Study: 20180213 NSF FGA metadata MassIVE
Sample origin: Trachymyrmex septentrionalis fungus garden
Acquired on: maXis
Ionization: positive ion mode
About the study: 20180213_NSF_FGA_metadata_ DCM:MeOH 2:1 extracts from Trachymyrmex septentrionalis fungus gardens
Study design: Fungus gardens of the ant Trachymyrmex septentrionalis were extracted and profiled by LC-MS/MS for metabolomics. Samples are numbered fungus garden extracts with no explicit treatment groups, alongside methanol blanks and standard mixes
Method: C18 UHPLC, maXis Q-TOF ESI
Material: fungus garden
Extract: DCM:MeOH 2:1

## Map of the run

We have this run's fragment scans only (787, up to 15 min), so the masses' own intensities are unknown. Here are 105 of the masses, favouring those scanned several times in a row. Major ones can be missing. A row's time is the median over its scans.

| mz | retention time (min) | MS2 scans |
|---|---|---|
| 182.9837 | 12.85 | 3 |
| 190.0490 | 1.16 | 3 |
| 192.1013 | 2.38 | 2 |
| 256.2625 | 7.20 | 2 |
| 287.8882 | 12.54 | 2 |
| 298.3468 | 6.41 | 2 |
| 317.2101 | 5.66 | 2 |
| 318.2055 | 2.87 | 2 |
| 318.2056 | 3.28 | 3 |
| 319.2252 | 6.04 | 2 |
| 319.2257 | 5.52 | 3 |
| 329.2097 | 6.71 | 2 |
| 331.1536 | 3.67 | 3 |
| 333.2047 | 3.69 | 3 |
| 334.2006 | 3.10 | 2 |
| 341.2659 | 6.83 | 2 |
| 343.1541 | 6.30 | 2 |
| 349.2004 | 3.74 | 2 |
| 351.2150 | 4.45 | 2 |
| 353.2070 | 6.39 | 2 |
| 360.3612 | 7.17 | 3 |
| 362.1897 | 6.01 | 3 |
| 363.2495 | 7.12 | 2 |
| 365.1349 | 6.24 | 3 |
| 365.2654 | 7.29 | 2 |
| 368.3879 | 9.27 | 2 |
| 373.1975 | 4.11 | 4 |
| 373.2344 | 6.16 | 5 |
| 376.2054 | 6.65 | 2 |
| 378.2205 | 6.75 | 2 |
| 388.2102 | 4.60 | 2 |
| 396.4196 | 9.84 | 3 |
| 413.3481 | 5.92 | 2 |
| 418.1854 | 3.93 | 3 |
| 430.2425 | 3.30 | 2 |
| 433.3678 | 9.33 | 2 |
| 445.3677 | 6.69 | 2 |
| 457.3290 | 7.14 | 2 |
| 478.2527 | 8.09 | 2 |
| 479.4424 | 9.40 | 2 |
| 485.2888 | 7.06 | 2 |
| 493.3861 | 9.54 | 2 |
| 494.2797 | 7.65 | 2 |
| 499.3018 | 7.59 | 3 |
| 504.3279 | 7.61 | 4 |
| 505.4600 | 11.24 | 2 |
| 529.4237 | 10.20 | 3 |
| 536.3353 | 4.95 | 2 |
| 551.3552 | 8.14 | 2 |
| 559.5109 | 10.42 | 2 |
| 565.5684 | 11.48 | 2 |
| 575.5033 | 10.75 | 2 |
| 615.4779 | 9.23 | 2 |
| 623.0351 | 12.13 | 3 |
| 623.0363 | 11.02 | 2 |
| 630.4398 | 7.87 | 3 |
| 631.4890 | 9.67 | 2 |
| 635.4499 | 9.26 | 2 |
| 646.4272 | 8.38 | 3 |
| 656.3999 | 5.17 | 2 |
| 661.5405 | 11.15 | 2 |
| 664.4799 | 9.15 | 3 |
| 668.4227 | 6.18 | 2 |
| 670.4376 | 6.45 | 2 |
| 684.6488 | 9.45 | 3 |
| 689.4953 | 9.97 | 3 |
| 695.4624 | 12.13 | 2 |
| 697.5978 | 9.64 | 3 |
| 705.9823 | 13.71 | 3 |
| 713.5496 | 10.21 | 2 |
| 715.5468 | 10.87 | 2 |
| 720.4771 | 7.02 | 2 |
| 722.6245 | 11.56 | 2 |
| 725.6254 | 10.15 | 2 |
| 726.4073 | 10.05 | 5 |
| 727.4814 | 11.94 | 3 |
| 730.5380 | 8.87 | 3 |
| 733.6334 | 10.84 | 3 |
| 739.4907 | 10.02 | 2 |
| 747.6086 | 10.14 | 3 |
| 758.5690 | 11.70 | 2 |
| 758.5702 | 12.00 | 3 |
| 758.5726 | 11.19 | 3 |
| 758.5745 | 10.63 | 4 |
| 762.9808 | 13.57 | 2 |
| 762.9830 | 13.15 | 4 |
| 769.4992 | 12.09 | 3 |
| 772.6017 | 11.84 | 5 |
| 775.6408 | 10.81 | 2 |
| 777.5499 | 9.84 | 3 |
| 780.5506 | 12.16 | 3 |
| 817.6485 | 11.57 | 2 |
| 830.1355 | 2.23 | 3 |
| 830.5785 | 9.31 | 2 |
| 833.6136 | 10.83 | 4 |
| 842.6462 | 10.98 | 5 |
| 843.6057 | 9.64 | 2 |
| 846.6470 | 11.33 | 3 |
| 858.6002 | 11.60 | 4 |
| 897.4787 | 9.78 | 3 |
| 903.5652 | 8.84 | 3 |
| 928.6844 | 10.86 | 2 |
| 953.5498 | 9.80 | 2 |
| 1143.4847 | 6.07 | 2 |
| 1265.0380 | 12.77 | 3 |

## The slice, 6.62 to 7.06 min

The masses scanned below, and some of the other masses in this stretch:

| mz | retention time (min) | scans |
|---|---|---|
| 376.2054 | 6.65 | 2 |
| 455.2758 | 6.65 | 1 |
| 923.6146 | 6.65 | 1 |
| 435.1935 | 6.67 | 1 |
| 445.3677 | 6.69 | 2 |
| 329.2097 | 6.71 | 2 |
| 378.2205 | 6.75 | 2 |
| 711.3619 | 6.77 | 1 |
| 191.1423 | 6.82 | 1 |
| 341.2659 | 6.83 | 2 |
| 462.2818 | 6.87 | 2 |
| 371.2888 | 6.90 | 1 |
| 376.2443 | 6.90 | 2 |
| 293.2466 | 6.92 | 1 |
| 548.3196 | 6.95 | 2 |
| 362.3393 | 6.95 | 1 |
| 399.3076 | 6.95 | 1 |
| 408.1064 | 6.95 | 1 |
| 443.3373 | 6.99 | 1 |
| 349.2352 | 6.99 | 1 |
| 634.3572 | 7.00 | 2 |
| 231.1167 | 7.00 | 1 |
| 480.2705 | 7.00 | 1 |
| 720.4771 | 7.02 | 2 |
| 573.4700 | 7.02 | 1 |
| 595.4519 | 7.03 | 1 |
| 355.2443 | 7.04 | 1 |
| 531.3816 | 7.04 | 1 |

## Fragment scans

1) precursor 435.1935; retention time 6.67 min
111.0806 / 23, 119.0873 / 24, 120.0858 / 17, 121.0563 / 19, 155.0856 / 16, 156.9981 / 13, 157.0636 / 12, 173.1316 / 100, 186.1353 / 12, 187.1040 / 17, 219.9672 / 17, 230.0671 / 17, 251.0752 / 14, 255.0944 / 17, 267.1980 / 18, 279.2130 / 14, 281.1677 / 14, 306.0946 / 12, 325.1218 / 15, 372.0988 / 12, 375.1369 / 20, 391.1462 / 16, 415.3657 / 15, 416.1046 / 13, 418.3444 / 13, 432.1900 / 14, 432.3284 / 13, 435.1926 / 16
Ranked ion formulas (unconfirmed): C22H31N2O5S+, score 0.08. Small ions: 155.0856 C12H11+.

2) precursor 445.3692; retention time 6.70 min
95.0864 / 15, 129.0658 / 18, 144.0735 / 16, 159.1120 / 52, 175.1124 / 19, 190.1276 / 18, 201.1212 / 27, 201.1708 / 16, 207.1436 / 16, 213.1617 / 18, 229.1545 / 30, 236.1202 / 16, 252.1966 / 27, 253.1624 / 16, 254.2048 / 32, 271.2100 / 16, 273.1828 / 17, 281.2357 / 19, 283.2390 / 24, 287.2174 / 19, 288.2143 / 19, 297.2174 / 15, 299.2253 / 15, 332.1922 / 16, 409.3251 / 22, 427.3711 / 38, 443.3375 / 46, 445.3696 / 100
Tentative composition C29H49O3+. A better scan would help confirm this. Some main peaks are unassigned, so the spectrum may be mixed.

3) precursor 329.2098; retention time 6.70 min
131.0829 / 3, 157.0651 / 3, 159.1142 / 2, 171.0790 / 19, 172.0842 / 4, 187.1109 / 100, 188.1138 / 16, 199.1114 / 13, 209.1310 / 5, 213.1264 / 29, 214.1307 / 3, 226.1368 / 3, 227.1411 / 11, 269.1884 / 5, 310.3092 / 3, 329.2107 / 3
[M+H]+ of C21H28O3; best candidate, uncertain: methyl 7-oxodehydroabietate, COC(=O)C1(C)CCCC2(C)c3ccc(C(C)C)cc3C(=O)CC12. Confidence 0.53. Likely class: Prenol lipids.
Structure candidates for C21H28O3 [M+H]+, most likely first:
  methyl 7-oxodehydroabietate, COC(=O)C1(C)CCCC2(C)c3ccc(C(C)C)cc3C(=O)CC12, p=53%
  Cc1c(C(C)C)ccc2c1C(=O)CC1C(C)(C(=O)O)CCCC21C, p=4%
  none of these, p=43%
Peaks:
  329.2107: C21H29O3+ (precursor)
  269.1884: C19H25O+ (loss of C2H4O2)
  227.1411: C16H19O+ (loss of C5H10O2)
  213.1264: C15H17O+ (loss of C6H12O2)
  209.1310: C16H17+ (loss of C5H12O3)
  199.1114: C14H15O+ (loss of C7H14O2)
  187.1109: C13H15O+ (loss of C8H14O2)
  171.0790: C12H11O+ (loss of C9H18O2)

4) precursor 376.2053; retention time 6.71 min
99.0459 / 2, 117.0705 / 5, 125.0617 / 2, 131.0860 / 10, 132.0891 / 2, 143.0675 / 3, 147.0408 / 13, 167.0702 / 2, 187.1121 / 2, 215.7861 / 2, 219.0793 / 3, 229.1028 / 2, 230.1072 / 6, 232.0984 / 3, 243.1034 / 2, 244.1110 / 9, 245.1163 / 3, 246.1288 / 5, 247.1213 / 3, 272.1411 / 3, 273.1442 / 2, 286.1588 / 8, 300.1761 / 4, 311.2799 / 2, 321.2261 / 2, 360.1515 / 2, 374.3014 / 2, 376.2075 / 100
Small ions: 131.0860 C10H11+, 117.0705 C9H9+.

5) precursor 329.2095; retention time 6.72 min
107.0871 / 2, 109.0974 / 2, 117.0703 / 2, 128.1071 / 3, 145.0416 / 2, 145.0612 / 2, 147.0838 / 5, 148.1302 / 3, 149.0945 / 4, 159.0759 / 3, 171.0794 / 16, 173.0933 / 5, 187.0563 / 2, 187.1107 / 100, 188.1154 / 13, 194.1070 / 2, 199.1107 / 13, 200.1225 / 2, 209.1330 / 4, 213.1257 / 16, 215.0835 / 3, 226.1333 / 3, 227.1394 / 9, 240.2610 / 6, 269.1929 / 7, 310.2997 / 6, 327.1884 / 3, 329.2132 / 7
C21H29O3+; most likely C21H28O3 as [M+H]+. No structure assigned. A better scan would help confirm this. Confidence 0.77.
Structure candidates for C21H28O3 [M+H]+, most likely first:
  methyl 7-oxodehydroabietate, COC(=O)C1(C)CCCC2(C)c3ccc(C(C)C)cc3C(=O)CC12, p=27%
  CCC1(C(=O)O)CCCC2(C)c3ccc(C(C)C)cc3C(=O)CC12, p=3%
  none of these, p=70%
Peaks:
  329.2132: C21H29O3+ (precursor)
  213.1257: C15H17O+ (loss of C6H12O2)
  199.1107: C14H15O+ (loss of C7H14O2)
  187.1107: C13H15O+ (loss of C8H14O2)
  171.0794: C12H11O+ (loss of C9H18O2)

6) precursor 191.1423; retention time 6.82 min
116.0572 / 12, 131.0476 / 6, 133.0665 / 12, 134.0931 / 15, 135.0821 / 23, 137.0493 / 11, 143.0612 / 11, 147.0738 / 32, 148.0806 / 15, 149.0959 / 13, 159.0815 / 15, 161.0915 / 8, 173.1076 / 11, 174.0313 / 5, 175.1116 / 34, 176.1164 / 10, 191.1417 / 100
Tentative composition C13H19O+.

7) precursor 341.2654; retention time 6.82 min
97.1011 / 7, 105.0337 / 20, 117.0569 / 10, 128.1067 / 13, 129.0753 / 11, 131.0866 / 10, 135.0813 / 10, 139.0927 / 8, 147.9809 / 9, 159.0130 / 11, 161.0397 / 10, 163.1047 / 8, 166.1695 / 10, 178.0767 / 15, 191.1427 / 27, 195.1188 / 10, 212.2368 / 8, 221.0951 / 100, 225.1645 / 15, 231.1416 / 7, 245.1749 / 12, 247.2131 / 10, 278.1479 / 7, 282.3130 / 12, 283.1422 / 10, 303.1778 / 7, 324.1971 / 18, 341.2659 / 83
Small ions: 135.0813 C9H11O+, 97.1011 C7H13+.

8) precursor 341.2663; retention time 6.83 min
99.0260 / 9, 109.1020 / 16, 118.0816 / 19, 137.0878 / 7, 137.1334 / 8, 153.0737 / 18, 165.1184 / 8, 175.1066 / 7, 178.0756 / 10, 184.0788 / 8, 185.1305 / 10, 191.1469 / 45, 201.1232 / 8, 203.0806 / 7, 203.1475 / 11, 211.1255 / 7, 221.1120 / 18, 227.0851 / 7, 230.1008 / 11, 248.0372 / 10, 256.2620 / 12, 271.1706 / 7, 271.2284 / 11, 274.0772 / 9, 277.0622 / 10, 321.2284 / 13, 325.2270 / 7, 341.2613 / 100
Small ions: 137.1334 C10H17+, 109.1020 C8H13+.

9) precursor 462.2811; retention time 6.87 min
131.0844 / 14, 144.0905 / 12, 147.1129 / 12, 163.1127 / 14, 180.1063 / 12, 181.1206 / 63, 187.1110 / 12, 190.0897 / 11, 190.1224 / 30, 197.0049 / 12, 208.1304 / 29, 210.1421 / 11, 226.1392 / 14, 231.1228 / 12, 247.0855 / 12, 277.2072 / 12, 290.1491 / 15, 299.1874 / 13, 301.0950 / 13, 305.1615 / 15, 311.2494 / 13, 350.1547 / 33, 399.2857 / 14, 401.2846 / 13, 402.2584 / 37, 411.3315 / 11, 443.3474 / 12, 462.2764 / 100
Neutral losses: C2H4O2 to 402.2584.

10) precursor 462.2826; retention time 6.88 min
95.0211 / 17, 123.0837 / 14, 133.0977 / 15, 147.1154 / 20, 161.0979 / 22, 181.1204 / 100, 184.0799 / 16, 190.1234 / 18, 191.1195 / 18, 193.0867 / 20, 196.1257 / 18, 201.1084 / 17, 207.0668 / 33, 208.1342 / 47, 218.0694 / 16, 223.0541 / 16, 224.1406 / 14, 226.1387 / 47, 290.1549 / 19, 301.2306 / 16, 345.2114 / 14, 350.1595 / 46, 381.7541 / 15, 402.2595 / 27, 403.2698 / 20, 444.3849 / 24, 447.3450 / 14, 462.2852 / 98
Neutral losses: C2H4O2 to 402.2595.

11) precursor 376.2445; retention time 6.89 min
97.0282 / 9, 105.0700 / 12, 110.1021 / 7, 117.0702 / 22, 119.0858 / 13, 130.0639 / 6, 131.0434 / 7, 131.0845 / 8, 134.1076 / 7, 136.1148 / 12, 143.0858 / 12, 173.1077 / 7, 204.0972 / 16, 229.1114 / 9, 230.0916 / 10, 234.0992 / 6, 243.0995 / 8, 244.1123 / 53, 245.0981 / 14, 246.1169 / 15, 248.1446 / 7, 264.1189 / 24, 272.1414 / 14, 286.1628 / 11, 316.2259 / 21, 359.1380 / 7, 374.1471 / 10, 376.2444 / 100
Tentative composition C22H34NO4+. A better scan would help confirm this.

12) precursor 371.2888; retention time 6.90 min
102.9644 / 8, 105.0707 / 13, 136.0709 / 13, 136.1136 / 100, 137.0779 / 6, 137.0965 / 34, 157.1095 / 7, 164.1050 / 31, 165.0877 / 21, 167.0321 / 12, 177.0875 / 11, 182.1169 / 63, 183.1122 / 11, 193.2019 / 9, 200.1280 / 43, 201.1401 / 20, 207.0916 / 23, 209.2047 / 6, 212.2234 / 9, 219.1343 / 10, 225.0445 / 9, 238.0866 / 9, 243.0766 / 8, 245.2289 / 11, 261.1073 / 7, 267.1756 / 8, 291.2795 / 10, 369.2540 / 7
Tentative composition C20H39N2O4+. Confidence 0.87.
Peaks:
  291.2795: C19H35N2+ (loss of CH4O4)
  219.1343: C9H19N2O4+ (loss of C11H20)
  200.1280: C10H18NO3+ (loss of C10H21NO)
  183.1122: C9H15N2O2+ (loss of C11H24O2)
  182.1169: C10H16NO2+ (loss of C10H23NO2)
  177.0875: C6H13N2O4+ (loss of C14H26)
  167.0321: C8H7O4+
  165.0877: C5H13N2O4+
  137.0965: C9H13O+
  105.0707: C8H9+

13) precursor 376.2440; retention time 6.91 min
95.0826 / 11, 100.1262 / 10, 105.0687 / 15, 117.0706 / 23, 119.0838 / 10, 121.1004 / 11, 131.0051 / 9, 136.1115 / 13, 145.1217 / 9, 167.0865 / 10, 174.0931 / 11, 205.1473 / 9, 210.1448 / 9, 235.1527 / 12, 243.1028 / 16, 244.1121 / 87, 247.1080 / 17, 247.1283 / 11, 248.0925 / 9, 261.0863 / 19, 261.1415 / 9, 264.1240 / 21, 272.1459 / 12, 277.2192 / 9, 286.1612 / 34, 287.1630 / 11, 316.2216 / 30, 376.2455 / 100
Tentative composition C22H34NO4+. A better scan would help confirm this. Some main peaks are unassigned, so the spectrum may be mixed.

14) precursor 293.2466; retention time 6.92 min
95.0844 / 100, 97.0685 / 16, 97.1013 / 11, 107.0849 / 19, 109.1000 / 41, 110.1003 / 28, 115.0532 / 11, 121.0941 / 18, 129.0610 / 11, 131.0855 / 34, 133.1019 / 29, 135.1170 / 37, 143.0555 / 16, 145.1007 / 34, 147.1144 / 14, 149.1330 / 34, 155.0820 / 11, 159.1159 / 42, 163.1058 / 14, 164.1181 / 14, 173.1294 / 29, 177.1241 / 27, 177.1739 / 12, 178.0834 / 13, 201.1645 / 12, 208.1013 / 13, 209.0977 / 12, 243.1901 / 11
The ion is C19H33O2+. Confidence 0.96.
Peaks:
  159.1159: C12H15+
  149.1330: C11H17+ (loss of C8H16O2)
  145.1007: C11H13+
  135.1170: C10H15+ (loss of C9H18O2)
  133.1019: C10H13+ (loss of C9H20O2)
  131.0855: C10H11+
  115.0532: C9H7+
  109.1000: C8H13+ (loss of C11H20O2)
  107.0849: C8H11+ (loss of C11H22O2)
  97.1013: C7H13+ (loss of C12H20O2)
  95.0844: C7H11+ (loss of C12H22O2)

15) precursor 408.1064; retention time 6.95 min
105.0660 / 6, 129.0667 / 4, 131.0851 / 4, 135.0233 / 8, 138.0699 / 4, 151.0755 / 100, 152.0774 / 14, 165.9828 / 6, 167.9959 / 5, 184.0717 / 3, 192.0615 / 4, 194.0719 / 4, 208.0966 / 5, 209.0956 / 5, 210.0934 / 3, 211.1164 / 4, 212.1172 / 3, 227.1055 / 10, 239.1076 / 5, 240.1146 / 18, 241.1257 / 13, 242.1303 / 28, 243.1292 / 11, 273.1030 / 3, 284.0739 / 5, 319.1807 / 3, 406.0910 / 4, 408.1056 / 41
Ranked ion formulas (unconfirmed): C14H22N3O9S+, score 0.19.

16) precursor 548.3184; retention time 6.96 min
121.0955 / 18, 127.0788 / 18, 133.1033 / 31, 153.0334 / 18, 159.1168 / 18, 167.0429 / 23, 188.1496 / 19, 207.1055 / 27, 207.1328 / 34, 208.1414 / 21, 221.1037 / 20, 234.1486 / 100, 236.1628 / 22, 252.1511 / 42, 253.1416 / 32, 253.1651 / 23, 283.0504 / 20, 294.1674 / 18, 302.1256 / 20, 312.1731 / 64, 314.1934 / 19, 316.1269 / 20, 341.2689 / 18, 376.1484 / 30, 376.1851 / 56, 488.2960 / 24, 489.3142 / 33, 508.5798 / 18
Neutral losses: C2H4O2 to 488.2960. Small ions: 159.1168 C12H15+, 121.0955 C4H13N2O2+.

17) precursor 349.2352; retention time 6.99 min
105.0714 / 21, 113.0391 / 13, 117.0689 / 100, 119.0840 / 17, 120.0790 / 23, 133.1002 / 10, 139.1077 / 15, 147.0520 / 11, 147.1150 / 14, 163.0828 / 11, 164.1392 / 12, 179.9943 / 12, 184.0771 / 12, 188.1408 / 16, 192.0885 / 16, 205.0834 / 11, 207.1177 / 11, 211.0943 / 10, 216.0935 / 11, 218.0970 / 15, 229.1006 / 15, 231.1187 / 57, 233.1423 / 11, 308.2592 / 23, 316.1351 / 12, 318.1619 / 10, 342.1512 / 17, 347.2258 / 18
Small ions: 113.0391 C9H5+.

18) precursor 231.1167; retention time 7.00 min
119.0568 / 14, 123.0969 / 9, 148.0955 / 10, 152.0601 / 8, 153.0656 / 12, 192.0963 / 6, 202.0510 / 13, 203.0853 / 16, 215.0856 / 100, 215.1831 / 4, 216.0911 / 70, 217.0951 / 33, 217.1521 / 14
Tentative composition C18H15+. The call may need more than this one scan. Confidence 0.82.
Peaks:
  215.0856: C17H11+ (loss of CH4)
  203.0853: C16H11+ (loss of C2H4)

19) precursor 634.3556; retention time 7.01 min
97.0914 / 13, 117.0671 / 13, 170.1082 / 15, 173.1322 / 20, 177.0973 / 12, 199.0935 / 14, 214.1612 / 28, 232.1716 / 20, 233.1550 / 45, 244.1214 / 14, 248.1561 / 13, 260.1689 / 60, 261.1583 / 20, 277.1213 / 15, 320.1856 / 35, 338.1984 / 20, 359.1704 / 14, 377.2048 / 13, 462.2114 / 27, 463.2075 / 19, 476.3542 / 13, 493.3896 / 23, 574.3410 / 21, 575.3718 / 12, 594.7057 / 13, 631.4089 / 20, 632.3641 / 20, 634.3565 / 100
Tentative composition C30H48N7O8+. The call may need more than this one scan. Confidence 0.65.
Peaks:
  634.3565: C30H48N7O8+ (precursor)
  338.1984: C19H24N5O+
  261.1583: C15H21N2O2+
  260.1689: C10H22N5O3+
  233.1550: C15H21O2+
  177.0973: C5H13N4O3+
  173.1322: C13H17+

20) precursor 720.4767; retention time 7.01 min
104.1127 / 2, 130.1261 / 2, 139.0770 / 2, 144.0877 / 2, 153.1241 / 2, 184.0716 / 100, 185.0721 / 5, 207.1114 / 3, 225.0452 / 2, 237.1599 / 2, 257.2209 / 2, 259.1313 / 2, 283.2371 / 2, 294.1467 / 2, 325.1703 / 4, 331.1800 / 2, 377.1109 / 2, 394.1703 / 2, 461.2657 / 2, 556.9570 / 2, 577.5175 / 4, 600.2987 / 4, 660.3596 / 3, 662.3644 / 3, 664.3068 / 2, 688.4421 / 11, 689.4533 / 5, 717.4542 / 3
A weak lead: PS 31:1, C37H70NO10P, [M+H]+. Confidence 0.57.
Peaks:
  184.0716: C5H15NO4P+

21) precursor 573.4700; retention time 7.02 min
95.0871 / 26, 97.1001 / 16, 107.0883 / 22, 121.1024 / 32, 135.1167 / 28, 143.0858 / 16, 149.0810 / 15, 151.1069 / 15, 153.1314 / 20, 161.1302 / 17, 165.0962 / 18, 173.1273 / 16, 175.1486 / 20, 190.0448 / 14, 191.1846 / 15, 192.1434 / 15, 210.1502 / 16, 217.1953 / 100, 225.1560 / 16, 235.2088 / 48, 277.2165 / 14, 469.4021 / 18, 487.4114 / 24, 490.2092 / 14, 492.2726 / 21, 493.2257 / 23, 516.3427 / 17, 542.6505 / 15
Small ions: 151.1069 C5H15N2O3+, 143.0858 C11H11+, 135.1167 C10H15+, 97.1001 C7H13+.

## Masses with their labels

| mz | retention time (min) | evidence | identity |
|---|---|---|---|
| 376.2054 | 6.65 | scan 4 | unassigned |
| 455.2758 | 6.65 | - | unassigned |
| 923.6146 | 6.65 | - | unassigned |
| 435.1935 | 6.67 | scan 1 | unassigned |
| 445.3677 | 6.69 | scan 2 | tentatively C29H49O3+ (the spectrum may be mixed) |
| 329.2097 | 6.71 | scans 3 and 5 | tentatively methyl 7-oxodehydroabietate, C21H28O3 [M+H]+ |
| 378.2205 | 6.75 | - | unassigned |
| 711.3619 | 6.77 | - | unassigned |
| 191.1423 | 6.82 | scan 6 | tentatively C13H19O+ |
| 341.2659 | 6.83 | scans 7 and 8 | unassigned |
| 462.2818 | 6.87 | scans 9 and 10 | unassigned |
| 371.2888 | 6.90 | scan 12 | tentatively C20H39N2O4+ |
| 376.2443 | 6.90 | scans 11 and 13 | tentatively C22H34NO4+ |
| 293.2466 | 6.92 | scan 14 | C19H33O2+ |
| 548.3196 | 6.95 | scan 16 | unassigned |
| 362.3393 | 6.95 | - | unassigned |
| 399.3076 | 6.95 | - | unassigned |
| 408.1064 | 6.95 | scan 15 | unassigned |
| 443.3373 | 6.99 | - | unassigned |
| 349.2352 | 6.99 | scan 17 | unassigned |
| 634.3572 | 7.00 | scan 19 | tentatively C30H48N7O8+ |
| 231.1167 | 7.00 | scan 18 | tentatively C18H15+ |
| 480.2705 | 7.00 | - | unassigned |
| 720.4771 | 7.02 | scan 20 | tentatively PS 31:1, C37H70NO10P [M+H]+ |
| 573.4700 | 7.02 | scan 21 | unassigned |
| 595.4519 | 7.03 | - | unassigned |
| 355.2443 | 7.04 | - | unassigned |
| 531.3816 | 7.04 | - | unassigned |